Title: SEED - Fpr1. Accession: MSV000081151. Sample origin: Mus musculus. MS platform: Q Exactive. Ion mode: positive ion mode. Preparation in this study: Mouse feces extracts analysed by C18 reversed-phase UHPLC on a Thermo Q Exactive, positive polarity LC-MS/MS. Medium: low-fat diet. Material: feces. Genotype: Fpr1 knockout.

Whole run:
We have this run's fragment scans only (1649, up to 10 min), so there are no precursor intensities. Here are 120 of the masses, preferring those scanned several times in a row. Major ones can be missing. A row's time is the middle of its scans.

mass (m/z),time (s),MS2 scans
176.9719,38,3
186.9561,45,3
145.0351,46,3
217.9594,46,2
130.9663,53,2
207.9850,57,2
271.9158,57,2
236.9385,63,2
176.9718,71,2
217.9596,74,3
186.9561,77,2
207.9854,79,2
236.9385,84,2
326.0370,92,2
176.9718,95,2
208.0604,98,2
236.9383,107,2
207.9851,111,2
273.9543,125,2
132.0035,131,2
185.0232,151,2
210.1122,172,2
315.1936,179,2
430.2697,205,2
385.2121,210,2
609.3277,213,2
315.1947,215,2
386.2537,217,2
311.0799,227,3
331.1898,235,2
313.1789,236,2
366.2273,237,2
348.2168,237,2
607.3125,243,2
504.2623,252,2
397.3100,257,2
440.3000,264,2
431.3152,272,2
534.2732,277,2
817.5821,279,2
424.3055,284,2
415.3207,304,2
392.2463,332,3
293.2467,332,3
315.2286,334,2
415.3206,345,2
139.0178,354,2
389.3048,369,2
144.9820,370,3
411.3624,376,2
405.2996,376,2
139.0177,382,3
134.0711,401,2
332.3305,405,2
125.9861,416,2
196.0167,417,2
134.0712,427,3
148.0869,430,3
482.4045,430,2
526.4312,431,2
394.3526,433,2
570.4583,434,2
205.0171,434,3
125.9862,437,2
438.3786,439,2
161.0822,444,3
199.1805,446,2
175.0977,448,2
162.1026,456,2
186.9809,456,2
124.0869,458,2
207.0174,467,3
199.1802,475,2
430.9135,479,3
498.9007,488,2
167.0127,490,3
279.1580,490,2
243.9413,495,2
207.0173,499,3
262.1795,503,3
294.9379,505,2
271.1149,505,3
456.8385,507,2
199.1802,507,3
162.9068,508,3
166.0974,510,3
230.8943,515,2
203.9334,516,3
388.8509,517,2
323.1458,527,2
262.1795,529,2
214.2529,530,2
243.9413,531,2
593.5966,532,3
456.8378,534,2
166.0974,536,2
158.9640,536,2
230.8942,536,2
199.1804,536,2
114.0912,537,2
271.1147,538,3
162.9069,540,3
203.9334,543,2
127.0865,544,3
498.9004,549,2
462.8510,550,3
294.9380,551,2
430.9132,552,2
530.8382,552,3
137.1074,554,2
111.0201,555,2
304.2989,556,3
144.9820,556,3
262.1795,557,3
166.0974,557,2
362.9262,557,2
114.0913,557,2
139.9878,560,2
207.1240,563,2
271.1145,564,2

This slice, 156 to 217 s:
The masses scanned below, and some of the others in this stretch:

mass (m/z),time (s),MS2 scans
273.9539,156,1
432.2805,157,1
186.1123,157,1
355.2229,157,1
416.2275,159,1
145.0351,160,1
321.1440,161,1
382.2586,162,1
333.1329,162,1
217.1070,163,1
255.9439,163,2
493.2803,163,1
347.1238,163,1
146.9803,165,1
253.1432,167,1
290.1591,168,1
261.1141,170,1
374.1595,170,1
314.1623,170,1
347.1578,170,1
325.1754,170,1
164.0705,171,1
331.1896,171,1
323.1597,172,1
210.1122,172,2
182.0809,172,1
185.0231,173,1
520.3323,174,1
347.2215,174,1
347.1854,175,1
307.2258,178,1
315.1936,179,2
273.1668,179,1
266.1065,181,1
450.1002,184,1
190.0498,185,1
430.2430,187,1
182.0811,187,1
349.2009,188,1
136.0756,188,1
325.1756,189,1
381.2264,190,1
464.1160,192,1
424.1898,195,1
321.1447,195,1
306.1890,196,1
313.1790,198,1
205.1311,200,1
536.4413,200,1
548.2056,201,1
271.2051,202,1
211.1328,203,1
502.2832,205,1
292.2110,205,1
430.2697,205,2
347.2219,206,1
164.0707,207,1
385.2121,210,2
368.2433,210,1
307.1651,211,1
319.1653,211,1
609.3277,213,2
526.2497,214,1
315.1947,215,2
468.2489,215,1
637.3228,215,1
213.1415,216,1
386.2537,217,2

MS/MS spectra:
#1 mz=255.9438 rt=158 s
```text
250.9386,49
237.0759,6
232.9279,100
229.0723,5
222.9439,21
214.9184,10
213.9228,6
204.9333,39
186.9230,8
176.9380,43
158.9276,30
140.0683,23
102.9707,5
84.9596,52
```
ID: Reads as inorganic or metal-containing ion. (p = 0.80)

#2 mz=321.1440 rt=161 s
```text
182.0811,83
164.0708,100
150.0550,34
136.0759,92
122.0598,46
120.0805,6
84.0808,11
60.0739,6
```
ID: Composition C16H21N2O5+; not identified further. (p = 0.98).
Peak assignments:
  182.0811 C9H12NO3+ (C7H9NO2 lost)
  164.0708 C9H10NO2+ (C7H11NO3 lost)
  150.0550 C8H8NO2+ (C8H13NO3 lost)
  136.0759 C8H10NO+ (C8H11NO4 lost)
  122.0598 C7H8NO+ (C9H13NO4 lost)
  120.0805 C8H10N+
  84.0808 C5H10N+

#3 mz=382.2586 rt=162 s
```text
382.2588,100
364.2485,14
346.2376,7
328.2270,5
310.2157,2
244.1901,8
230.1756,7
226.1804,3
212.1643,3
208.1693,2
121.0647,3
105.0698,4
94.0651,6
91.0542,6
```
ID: C21H36NO5+; most likely C21H35NO5 as [M+H]+. No structure assigned. (p = 0.98).
Peak assignments:
  382.2588 C21H36NO5+ (precursor)
  364.2485 C21H34NO4+ (H2O lost)
  346.2376 C21H32NO3+ (2 H2O lost)
  328.2270 C21H30NO2+ (3 H2O lost)
  310.2157 C21H28NO+
  244.1901 C13H26NO3+ (C8H10O2 lost)
  230.1756 C12H24NO3+ (C9H12O2 lost)
  226.1804 C13H24NO2+ (C8H12O3 lost)
  212.1643 C12H22NO2+ (C9H14O3 lost)
  208.1693 C13H22NO+ (C8H14O4 lost)
  121.0647 C8H9O+
  105.0698 C8H9+
  94.0651 C6H8N+
  91.0542 C7H7+

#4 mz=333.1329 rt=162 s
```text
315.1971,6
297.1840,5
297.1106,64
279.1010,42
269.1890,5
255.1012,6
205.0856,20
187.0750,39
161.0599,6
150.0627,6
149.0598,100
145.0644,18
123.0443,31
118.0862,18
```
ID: Composition C18H21O6+; not identified further. (p = 1.00).
Peak assignments:
  279.1010 C18H15O3+ (3 H2O lost)
  255.1012 C16H15O3+ (C2H6O3 lost)
  205.0856 C12H13O3+ (C6H8O3 lost)
  187.0750 C12H11O2+ (C6H10O4 lost)
  161.0599 C10H9O2+ (C8H12O4 lost)
  149.0598 C9H9O2+ (C9H12O4 lost)
  145.0644 C10H9O+ (C8H12O5 lost)
  123.0443 C7H7O2+

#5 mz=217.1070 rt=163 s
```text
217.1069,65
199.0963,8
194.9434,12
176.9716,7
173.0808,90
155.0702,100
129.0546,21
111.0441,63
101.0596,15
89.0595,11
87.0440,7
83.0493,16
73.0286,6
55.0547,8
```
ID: Composition C10H17O5+; not identified further. (p = 0.99).
Peak assignments:
  217.1069 C10H17O5+ (precursor)
  199.0963 C10H15O4+ (H2O lost)
  173.0808 C8H13O4+ (C2H4O lost)
  155.0702 C8H11O3+ (C2H6O2 lost)
  129.0546 C6H9O3+ (C4H8O2 lost)
  111.0441 C6H7O2+ (C4H10O3 lost)
  101.0596 C5H9O2+ (C5H8O3 lost)
  89.0595 C4H9O2+ (C6H8O3 lost)
  87.0440 C4H7O2+ (C6H10O3 lost)
  83.0493 C5H7O+ (C5H10O4 lost)
  73.0286 C3H5O2+ (C7H12O3 lost)
  55.0547 C4H7+ (C6H10O5 lost)

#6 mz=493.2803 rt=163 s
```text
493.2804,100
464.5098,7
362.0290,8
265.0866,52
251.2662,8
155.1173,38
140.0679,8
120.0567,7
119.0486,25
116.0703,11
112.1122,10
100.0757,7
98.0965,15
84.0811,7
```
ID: Tentatively O=C1C2c3cc(ccc3OC2c2ccc(O)cc2)C2CC(O)=NCCCN1CCCCNCCCN2 or a related isomer (C28H36N4O4, [M+H]+). (p = 0.51). Likely class: 2-arylbenzofuran flavonoids.
Candidates for C28H36N4O4 [M+H]+, with the chance of each:
  O=C1C2c3cc(ccc3OC2c2ccc(O)cc2)C2CC(O)=NCCCN1CCCCNCCCN2 0.37
  O=C1CC2NCCCCNCCCN(CCCN1)C(=O)C1c3cc2ccc3OC1c1ccc(O)cc1 0.08
  O=C1CC2NCCCNCCCCN(CCCN1)C(=O)C=Cc1ccc(O)c(c1)Oc1ccc2cc1 0.08
  O=C1CC2NCCCNCCCCN(CCCN1)C(=O)C1c3c(cccc32)OC1c1ccc(O)cc1 0.06
  something else 0.41
Peak assignments:
  493.2804 C28H37N4O4+ (precursor)
  265.0866 C17H13O3+
  155.1173 C8H15N2O+
  120.0567 C8H8O+•
  119.0486 C8H7O+
  116.0703 C5H10NO2+
  112.1122 C7H14N+
  100.0757 C5H10NO+
  98.0965 C6H12N+
  84.0811 C5H10N+

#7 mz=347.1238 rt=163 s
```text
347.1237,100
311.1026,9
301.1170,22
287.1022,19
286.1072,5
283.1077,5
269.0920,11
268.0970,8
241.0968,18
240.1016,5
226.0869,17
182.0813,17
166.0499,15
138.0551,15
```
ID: Ion formula probably C17H19N2O6+. (p = 0.57).
Candidates for C17H18N2O6 [M+H]+, with the chance of each:
  O=Cc1cc(CCC(=O)O)c(Cc2[nH]c(C=O)cc2CCC(=O)O)[nH]1 0.14
  something else 0.86
Peak assignments:
  347.1237 C17H19N2O6+ (precursor)
  311.1026 C17H15N2O4+ (2 H2O lost)
  287.1022 C15H15N2O4+ (C2H4O2 lost)
  286.1072 C16H16NO4+ (CH3NO2 lost)
  283.1077 C16H15N2O3+ (CH2O2 + H2O lost)
  269.0920 C15H13N2O3+ (C2H6O3 lost)
  268.0970 C16H14NO3+ (CH5NO3 lost)
  241.0968 C14H13N2O2+ (C3H6O4 lost)
  240.1016 C15H14NO2+ (C2H5NO4 lost)
  226.0869 C14H12NO2+ (C3H7NO4 lost)
  182.0813 C9H12NO3+ (C8H7NO3 lost)
  166.0499 C8H8NO3+ (C9H11NO3 lost)
  138.0551 C7H8NO2+

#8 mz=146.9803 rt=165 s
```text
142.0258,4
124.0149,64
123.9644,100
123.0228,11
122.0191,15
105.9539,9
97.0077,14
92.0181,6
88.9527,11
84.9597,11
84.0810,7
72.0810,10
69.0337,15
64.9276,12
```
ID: Formula: undetermined. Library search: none.

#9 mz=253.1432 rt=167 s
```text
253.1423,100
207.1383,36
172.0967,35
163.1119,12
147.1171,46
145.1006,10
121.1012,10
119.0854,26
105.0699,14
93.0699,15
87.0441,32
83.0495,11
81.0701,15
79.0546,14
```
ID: C14H21O4+; most likely C14H20O4 as [M+H]+. No structure assigned. (p = 0.94).
Candidates for C14H20O4 [M+H]+, with the chance of each:
  2-[3-(carboxymethyl)-1-adamantyl]acetic acid, O=C(O)CC12CC3CC(C1)CC(CC(=O)O)(C3)C2 0.18
  O=C(O)CC1CC2CC1C1C(CC(=O)O)CCC21 0.05
  2-[1-(carboxymethyl)-2-adamantyl]acetic acid, O=C(O)CC1C2CC3CC(C2)CC1(CC(=O)O)C3 0.04
  something else 0.73
Peak assignments:
  253.1423 C14H21O4+ (precursor)
  207.1383 C13H19O2+ (CH2O2 lost)
  163.1119 C11H15O+ (C3H6O3 lost)
  147.1171 C11H15+ (C3H6O4 lost)
  145.1006 C11H13+ (C3H8O4 lost)
  121.1012 C9H13+ (C5H8O4 lost)
  119.0854 C9H11+ (C5H10O4 lost)
  105.0699 C8H9+ (C6H12O4 lost)
  93.0699 C7H9+ (C7H12O4 lost)
  87.0441 C4H7O2+ (C10H14O2 lost)
  83.0495 C5H7O+ (C9H14O3 lost)
  81.0701 C6H9+ (C8H12O4 lost)
  79.0546 C6H7+ (C8H14O4 lost)

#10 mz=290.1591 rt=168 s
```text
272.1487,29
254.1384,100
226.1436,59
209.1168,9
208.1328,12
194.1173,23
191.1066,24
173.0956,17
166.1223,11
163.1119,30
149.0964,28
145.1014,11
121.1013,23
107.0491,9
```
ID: Ion C13H24NO6+; neutral C13H23NO6, RDBE 3; structure open.
Peak assignments:
  272.1487 C13H22NO5+ (H2O lost)
  254.1384 C13H20NO4+ (2 H2O lost)
  226.1436 C12H20NO3+ (CH2O2 + H2O lost)
  209.1168 C12H17O3+
  208.1328 C12H18NO2+
  194.1173 C11H16NO2+
  191.1066 C12H15O2+
  173.0956 C12H13O+
  166.1223 C10H16NO+ (C3H8O5 lost)
  163.1119 C11H15O+
  149.0964 C10H13O+
  145.1014 C11H13+
  121.1013 C9H13+ (C4H11NO6 lost)
  107.0491 C7H7O+

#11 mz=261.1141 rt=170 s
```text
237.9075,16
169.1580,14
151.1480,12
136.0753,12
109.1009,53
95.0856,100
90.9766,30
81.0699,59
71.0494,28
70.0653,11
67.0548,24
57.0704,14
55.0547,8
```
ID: Small ions: 151.1480 C11H19+, 109.1009 C8H13+, 95.0856 C7H11+, 81.0699 C6H9+, 71.0494 C4H7O+, 70.0653 C4H8N+, 67.0548 C5H7+, 57.0704 C4H9+, 55.0547 C4H7+. Formula: undetermined. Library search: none.

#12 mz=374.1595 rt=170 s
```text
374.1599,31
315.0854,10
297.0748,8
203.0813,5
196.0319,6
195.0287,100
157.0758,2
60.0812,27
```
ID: Ion formula probably C20H24NO6+. (p = 0.62).
Peak assignments:
  374.1599 C20H24NO6+ (precursor)
  315.0854 C17H15O6+ (C3H9N lost)
  297.0748 C17H13O5+
  195.0287 C9H7O5+ (C11H17NO lost)
  60.0812 C3H10N+

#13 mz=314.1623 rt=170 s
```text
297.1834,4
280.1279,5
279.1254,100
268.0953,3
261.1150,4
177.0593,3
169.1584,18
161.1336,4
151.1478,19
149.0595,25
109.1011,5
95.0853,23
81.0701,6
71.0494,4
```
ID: Precursor loses H2O + NH3 to 279.1254. Small ions: 169.1584 C11H21O+, 151.1478 C11H19+, 95.0853 C7H11+, 81.0701 C6H9+. Ranked ion formulas (unconfirmed): C14H25N3O3P+ 0.15. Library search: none.

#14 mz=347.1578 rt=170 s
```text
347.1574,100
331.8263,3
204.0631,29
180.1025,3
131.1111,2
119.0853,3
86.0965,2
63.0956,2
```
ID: Ion formula probably C16H24N2NaO5+. Another ion of the same compound would help confirm this. (p = 0.67).
Peak assignments:
  347.1574 C16H24N2NaO5+ (precursor)
  204.0631 C9H11NNaO3+ (C7H13NO2 lost)
  180.1025 C10H14NO2+ (C6H10NNaO3 lost)
  119.0853 C9H11+
  86.0965 C5H12N+

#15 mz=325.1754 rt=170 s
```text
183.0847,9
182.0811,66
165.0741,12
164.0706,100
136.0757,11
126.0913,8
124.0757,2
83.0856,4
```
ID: Ion formula probably C16H25N2O5+. This spectrum alone may not be enough to confirm it. (p = 0.72).
Peak assignments:
  182.0811 C9H12NO3+ (C7H13NO2 lost)
  164.0706 C9H10NO2+ (C7H15NO3 lost)
  136.0757 C8H10NO+ (C8H15NO4 lost)
  126.0913 C7H12NO+ (C9H13NO4 lost)

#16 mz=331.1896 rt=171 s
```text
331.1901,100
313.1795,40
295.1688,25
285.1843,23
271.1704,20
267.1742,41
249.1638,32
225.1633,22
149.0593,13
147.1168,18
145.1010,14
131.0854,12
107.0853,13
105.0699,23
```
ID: Precursor loses H2O to 313.1795, 2 H2O to 295.1688, CH2O2 to 285.1843, CH2O2 + H2O to 267.1742. Small ions: 147.1168 C11H15+, 145.1010 C11H13+, 131.0854 C10H11+, 107.0853 C8H11+, 105.0699 C8H9+. Formula: undetermined. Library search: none.

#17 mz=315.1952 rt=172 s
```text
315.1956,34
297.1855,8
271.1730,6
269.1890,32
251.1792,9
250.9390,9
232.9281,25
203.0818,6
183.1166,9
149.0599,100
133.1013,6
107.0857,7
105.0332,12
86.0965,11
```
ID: Level 4: C20H27O3+.
Peak assignments:
  315.1956 C20H27O3+ (precursor)
  297.1855 C20H25O2+ (H2O lost)
  269.1890 C19H25O+ (CH2O2 lost)
  251.1792 C19H23+ (CH2O2 + H2O lost)
  183.1166 C14H15+ (C6H12O3 lost)
  149.0599 C9H9O2+ (C11H18O lost)
  133.1013 C10H13+ (C10H14O3 lost)
  107.0857 C8H11+
  105.0332 C7H5O+

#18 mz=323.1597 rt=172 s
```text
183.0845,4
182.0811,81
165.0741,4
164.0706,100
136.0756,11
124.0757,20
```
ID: Ion formula probably C16H23N2O5+. (p = 0.51).
Peak assignments:
  182.0811 C9H12NO3+ (C7H11NO2 lost)
  164.0706 C9H10NO2+ (C7H13NO3 lost)
  136.0756 C8H10NO+ (C8H13NO4 lost)
  124.0757 C7H10NO+ (C9H13NO4 lost)

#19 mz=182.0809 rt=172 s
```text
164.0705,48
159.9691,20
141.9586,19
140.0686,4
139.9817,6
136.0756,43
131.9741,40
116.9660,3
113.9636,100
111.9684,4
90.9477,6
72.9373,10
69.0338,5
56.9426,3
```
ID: Ion formula probably C9H12NO3+. Some main peaks are unassigned, so the spectrum may be mixed.

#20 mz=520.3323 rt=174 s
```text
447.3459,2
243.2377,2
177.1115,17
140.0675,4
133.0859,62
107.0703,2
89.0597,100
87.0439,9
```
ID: [M+NH4]+ of C22H46O12: undecaethylene glycol, OCCOCCOCCOCCOCCOCCOCCOCCOCCOCCOCCO. (p = 0.96). Likely class: Organooxygen compounds.
Candidates for C22H46O12 [M+NH4]+, with the chance of each:
  undecaethylene glycol, OCCOCCOCCOCCOCCOCCOCCOCCOCCOCCOCCO 0.96
  something else 0.04
Peak assignments:
  177.1115 C8H17O4+
  133.0859 C6H13O3+
  89.0597 C4H9O2+
  87.0439 C4H7O2+

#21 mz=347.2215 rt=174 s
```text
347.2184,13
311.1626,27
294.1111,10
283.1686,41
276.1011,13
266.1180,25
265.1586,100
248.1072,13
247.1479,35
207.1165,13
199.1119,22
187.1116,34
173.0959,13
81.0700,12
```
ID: Composition C21H31O4+; not identified further. (p = 1.00).
Peak assignments:
  347.2184 C21H31O4+ (precursor)
  283.1686 C19H23O2+
  265.1586 C19H21O+
  247.1479 C19H19+
  199.1119 C14H15O+ (C7H16O3 lost)
  187.1116 C13H15O+ (C8H16O3 lost)
  173.0959 C12H13O+ (C9H18O3 lost)
  81.0700 C6H9+

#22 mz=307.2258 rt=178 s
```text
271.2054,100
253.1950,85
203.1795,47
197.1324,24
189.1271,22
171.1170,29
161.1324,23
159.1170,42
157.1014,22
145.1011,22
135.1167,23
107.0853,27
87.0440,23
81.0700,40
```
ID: C19H31O3+; most likely C19H30O3 as [M+H]+. No structure assigned. (p = 0.93). Likely class: Steroids and steroid derivatives.
Candidates for C19H30O3 [M+H]+, with the chance of each:
  CC12CC(O)C3C(CCC4CC(O)CCC43C)C1CCC2=O 0.12
  Androstenetriol, CC12CCC(O)CC1=CCC1C2CCC2(C)C(O)C(O)CC12 0.12
  3beta,7alpha-dihydroxy-5alpha-androstan-17-one, CC12CCC3C(C(O)CC4CC(O)CCC43C)C1CCC2=O 0.07
  CC12CCC(O)CC1=CCC1C2CCC2(C)C(O)CC(O)C12 0.05
  CC12CCC3C(CC(O)C4CC(O)CCC43C)C1CCC2=O 0.04
  something else 0.60
Peak assignments:
  271.2054 C19H27O+ (2 H2O lost)
  253.1950 C19H25+ (3 H2O lost)
  203.1795 C15H23+ (C4H8O3 lost)
  189.1271 C13H17O+ (C6H14O2 lost)
  161.1324 C12H17+ (C7H14O3 lost)
  159.1170 C12H15+ (C7H16O3 lost)
  157.1014 C12H13+
  145.1011 C11H13+ (C8H18O3 lost)
  135.1167 C10H15+ (C9H16O3 lost)
  107.0853 C8H11+
  87.0440 C4H7O2+
  81.0700 C6H9+

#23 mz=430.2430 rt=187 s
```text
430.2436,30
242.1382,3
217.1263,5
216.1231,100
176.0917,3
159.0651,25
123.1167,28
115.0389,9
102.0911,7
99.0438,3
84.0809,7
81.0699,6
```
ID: Composition C21H36NO8+; not identified further. (p = 0.99). Likely class: Carboxylic acids and derivatives.
Peak assignments:
  430.2436 C21H36NO8+ (precursor)
  216.1231 C10H18NO4+
  159.0651 C7H11O4+
  123.1167 C9H15+
  115.0389 C5H7O3+
  102.0911 C5H12NO+
  84.0809 C5H10N+
  81.0699 C6H9+

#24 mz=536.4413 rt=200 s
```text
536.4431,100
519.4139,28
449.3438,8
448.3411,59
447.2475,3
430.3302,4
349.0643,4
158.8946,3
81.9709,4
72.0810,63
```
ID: Composition C31H58N3O4+; not identified further. (p = 1.00). Likely class: Steroids and steroid derivatives.
Peak assignments:
  536.4431 C31H58N3O4+ (precursor)
  519.4139 C31H55N2O4+ (NH3 lost)
  448.3411 C27H46NO4+ (C4H12N2 lost)
  72.0810 C4H10N+

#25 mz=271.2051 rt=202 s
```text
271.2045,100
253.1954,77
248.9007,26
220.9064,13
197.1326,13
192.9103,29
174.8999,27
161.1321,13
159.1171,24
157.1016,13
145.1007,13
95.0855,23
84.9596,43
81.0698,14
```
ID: Composition C19H27O+; not identified further. (p = 0.98).
Peak assignments:
  271.2045 C19H27O+ (precursor)
  253.1954 C19H25+ (H2O lost)
  197.1326 C15H17+ (C4H10O lost)
  161.1321 C12H17+ (C7H10O lost)
  159.1171 C12H15+ (C7H12O lost)
  157.1016 C12H13+ (C7H14O lost)
  145.1007 C11H13+ (C8H14O lost)
  95.0855 C7H11+ (C12H16O lost)
  81.0698 C6H9+ (C13H18O lost)

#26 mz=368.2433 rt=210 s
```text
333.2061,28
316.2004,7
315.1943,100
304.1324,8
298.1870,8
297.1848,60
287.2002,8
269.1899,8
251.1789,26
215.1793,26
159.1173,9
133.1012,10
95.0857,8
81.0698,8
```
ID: C20H34NO5+; most likely C20H30O5 as [M+NH4]+. No structure assigned. (p = 0.97).
Peak assignments:
  333.2061 C20H29O4+ (H2O + NH3 lost)
  315.1943 C20H27O3+ (2 H2O + NH3 lost)
  297.1848 C20H25O2+
  287.2002 C19H27O2+
  269.1899 C19H25O+
  251.1789 C19H23+
  215.1793 C16H23+ (C4H11NO5 lost)
  159.1173 C12H15+
  133.1012 C10H13+
  95.0857 C7H11+
  81.0698 C6H9+

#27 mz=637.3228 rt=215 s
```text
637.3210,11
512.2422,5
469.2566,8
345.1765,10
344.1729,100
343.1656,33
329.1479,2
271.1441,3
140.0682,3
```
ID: C34H45N4O8+; most likely C17H22N2O4 as [2M+H]+. No structure assigned. Another ion of the same compound would help confirm this. (p = 0.83).
Peak assignments:
  637.3210 C34H45N4O8+ (precursor)
  512.2422 C32H34NO5+
  344.1729 C19H24N2O4+•
  343.1656 C19H23N2O4+

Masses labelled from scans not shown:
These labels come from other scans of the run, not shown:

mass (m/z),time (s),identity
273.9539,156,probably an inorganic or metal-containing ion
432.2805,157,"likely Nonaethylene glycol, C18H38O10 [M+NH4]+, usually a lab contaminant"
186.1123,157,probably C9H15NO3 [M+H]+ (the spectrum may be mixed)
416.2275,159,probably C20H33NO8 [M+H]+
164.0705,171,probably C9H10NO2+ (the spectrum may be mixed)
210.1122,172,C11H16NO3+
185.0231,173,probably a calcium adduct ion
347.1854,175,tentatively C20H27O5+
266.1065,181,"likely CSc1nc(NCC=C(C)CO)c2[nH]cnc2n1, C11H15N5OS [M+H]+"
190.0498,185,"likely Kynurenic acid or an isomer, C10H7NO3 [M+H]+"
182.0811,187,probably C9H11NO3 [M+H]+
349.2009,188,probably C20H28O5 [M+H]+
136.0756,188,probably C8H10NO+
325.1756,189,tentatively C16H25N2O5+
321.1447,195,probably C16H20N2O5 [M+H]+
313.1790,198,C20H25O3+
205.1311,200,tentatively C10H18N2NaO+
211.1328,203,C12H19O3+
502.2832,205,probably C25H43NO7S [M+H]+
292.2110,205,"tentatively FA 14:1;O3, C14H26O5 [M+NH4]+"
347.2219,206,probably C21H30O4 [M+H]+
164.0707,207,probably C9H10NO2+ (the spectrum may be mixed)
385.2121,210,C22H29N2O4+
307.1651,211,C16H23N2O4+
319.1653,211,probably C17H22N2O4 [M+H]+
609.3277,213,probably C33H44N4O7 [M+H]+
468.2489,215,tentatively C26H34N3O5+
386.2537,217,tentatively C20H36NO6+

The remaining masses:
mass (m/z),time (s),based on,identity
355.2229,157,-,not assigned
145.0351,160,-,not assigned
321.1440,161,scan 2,C16H21N2O5+
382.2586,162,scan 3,probably C21H35NO5 [M+H]+
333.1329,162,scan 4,C18H21O6+
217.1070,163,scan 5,C10H17O5+
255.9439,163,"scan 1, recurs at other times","probably an inorganic or metal-containing ion (perhaps background, or a peak's tail)"
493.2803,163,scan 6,"tentatively O=C1C2c3cc(ccc3OC2c2ccc(O)cc2)C2CC(O)=NCCCN1CCCCNCCCN2 or an isomer, C28H36N4O4 [M+H]+"
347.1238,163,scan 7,tentatively C17H19N2O6+
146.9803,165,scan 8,not assigned
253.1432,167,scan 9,probably C14H20O4 [M+H]+
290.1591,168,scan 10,C13H24NO6+
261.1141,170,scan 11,not assigned
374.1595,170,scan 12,tentatively C20H24NO6+
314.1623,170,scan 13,not assigned
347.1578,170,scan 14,tentatively C16H24N2NaO5+
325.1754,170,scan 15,tentatively C16H25N2O5+
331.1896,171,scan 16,not assigned
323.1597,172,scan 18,tentatively C16H23N2O5+
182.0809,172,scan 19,tentatively C9H12NO3+ (the spectrum may be mixed)
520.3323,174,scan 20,"undecaethylene glycol, C22H46O12 [M+NH4]+, usually a lab contaminant"
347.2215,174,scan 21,C21H31O4+
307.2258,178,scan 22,probably C19H30O3 [M+H]+
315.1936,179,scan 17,C20H27O3+
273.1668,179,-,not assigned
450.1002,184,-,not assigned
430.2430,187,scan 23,C21H36NO8+
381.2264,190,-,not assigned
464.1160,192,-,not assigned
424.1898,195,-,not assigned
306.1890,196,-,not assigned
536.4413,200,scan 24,C31H58N3O4+
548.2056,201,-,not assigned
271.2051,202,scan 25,C19H27O+
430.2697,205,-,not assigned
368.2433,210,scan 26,probably C20H30O5 [M+NH4]+
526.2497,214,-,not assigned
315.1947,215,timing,probably [M+H-2H2O]+ of the molecule that gives 368.2433 (C20H30O5)
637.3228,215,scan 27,probably C17H22N2O4 [2M+H]+
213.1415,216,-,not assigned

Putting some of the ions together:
- At 210 s, 2 masses probably come from one molecule, C20H30O5: 368.2433 [M+NH4]+ and 315.1947 [M+H-2H2O]+.